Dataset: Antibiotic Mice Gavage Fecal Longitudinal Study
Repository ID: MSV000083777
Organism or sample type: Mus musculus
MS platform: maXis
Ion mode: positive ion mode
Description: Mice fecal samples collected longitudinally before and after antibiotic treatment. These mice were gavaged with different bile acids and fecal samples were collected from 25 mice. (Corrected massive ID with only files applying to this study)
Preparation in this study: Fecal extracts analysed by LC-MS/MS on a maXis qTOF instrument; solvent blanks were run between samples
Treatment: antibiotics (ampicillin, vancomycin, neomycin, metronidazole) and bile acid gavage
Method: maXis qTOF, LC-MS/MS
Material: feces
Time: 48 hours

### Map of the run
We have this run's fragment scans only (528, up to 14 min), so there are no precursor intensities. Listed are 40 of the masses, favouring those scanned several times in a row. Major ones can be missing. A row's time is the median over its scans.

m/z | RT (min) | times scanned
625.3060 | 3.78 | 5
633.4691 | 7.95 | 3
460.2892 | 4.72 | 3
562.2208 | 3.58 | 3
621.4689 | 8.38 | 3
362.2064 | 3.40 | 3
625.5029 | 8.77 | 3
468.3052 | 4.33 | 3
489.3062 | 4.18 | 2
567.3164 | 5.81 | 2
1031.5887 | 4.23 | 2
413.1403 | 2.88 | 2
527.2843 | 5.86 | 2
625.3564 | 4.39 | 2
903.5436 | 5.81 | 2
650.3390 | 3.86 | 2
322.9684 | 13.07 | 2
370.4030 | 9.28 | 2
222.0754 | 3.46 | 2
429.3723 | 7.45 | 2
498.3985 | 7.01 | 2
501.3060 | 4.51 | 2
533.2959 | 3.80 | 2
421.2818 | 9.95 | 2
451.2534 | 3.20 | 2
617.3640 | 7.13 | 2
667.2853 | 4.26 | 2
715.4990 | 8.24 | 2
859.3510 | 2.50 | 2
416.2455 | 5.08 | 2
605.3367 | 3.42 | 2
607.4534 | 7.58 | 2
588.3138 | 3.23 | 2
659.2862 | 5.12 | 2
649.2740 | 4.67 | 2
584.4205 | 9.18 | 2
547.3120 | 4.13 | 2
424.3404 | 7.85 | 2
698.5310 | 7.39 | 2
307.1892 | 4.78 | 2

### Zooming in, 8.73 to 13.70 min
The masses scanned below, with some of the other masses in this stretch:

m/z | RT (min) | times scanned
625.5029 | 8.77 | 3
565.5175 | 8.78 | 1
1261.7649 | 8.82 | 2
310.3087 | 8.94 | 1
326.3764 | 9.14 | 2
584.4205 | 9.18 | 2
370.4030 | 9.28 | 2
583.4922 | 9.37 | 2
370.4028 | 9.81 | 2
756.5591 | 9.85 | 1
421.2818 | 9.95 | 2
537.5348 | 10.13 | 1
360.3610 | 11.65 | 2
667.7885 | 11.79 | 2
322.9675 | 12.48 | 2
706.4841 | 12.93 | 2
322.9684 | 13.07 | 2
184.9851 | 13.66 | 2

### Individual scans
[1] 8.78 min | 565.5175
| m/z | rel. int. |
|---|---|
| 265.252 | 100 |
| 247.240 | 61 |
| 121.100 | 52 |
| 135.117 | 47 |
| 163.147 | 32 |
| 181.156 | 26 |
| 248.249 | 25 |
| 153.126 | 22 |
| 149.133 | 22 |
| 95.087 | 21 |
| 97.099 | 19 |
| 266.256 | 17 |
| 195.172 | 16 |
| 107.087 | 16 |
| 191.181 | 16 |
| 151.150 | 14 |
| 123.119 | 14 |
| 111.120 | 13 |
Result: Ion formula C36H69O4+; adduct and structure open. Likely class: Fatty Acyls.
Peaks:
265.252 C18H33O+
247.240 C18H31+
163.147 C12H19+
153.126 C10H17O+
149.133 C11H17+
135.117 C10H15+
121.100 C9H13+

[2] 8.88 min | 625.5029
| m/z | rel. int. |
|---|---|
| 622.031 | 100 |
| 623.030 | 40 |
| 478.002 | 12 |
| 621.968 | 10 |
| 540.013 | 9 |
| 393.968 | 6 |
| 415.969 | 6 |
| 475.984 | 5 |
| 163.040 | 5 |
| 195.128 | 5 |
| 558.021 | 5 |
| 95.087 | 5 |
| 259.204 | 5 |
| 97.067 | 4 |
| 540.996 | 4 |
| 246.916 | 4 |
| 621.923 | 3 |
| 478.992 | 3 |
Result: Ion formula probably C37H69O7+. This ion alone may not settle the call. Much of the strong signal is not assigned to this ion.

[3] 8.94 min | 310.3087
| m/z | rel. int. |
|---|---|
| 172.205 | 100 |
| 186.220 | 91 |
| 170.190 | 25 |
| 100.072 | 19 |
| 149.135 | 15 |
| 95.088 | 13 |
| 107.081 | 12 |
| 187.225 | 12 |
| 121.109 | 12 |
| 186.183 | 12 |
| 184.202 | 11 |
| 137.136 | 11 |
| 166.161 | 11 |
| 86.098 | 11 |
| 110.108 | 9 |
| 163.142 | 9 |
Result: Low-mass fragments fit 170.190 C11H24N+, 107.081 C3H11N2O2+.

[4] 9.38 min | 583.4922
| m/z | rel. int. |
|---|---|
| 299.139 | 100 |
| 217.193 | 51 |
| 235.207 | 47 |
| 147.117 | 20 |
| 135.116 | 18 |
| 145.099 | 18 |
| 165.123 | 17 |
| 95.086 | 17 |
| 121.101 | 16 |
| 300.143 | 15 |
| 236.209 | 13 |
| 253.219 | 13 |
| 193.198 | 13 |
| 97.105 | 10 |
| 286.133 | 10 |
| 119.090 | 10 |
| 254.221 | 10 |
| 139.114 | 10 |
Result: Ion formula probably C35H67O6+. This ion alone may not settle the call.

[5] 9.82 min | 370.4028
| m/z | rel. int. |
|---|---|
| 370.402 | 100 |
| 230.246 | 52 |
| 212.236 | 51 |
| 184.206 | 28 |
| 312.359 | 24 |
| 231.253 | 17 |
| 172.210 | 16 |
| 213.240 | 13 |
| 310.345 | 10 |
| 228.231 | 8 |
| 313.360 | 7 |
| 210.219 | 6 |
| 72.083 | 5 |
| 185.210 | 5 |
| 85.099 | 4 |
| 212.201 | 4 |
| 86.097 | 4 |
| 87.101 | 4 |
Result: Candidate ion formulas, none certain: C24H52NO+ 0.39. Low-mass fragments fit 86.097 C5H12N+.

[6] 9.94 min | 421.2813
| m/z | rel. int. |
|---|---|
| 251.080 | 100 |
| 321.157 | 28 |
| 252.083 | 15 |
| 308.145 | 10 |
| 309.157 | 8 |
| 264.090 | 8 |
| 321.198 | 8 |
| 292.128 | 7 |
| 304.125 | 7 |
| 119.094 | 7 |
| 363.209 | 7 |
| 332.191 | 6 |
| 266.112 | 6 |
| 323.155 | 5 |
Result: Ion formula probably C27H37N2O2+. This scan alone may not settle the call.
Peaks:
321.157 C20H21N2O2+
251.080 C15H11N2O2+
Candidates for C27H36N2O2 [M+H]+, with the chance of each:
1-(2-ethylhexylamino)-4-(pentylamino)anthracene-9,10-dione, CCCCCNc1ccc(NCC(CC)CCCC)c2c1C(=O)c1ccccc1C2=O (0.07)
CCCCCCCCNc1ccc(NCCCCC)c2c1C(=O)c1ccccc1C2=O (in silico) (0.05)
other (0.88)

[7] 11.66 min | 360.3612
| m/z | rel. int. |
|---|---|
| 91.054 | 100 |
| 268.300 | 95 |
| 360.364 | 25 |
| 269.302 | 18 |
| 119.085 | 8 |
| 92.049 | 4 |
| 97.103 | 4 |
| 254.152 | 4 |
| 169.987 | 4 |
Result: [M]+ of C25H46N: Cetalkonium, CCCCCCCCCCCCCCCC[N+](C)(C)Cc1ccccc1, or an isomer much like it. Likely class: Benzene and substituted derivatives.
Peaks:
360.364 C25H46N+ (precursor)
268.300 C18H38N+ (C7H8 lost)
119.085 C9H11+
91.054 C7H7+

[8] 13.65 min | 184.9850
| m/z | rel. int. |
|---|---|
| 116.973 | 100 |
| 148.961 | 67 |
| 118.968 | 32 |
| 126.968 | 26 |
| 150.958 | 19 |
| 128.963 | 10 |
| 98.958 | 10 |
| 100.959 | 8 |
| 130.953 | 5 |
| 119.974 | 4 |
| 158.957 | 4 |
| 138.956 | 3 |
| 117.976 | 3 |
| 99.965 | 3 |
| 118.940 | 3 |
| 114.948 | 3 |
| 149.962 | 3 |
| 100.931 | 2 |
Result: Likely inorganic or metal-containing ion.

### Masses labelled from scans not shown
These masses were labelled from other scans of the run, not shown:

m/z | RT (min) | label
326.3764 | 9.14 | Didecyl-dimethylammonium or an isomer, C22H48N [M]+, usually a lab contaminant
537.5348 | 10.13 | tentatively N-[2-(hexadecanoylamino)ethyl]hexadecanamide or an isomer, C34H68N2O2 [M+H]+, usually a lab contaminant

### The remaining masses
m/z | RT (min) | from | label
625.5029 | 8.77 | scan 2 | tentatively C37H69O7+ (the spectrum may be mixed)
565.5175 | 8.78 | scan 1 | C36H69O4+
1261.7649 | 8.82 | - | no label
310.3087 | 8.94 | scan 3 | no label
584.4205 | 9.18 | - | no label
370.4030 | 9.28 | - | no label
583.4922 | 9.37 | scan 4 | tentatively C35H67O6+
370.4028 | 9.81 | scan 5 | no label
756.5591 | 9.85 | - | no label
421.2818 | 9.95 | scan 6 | tentatively C27H37N2O2+
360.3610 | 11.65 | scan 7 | Cetalkonium or an isomer, C25H46N [M]+, usually a lab contaminant
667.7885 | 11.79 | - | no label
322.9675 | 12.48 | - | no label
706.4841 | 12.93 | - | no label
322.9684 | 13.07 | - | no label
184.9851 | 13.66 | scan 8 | probably an inorganic or metal-containing ion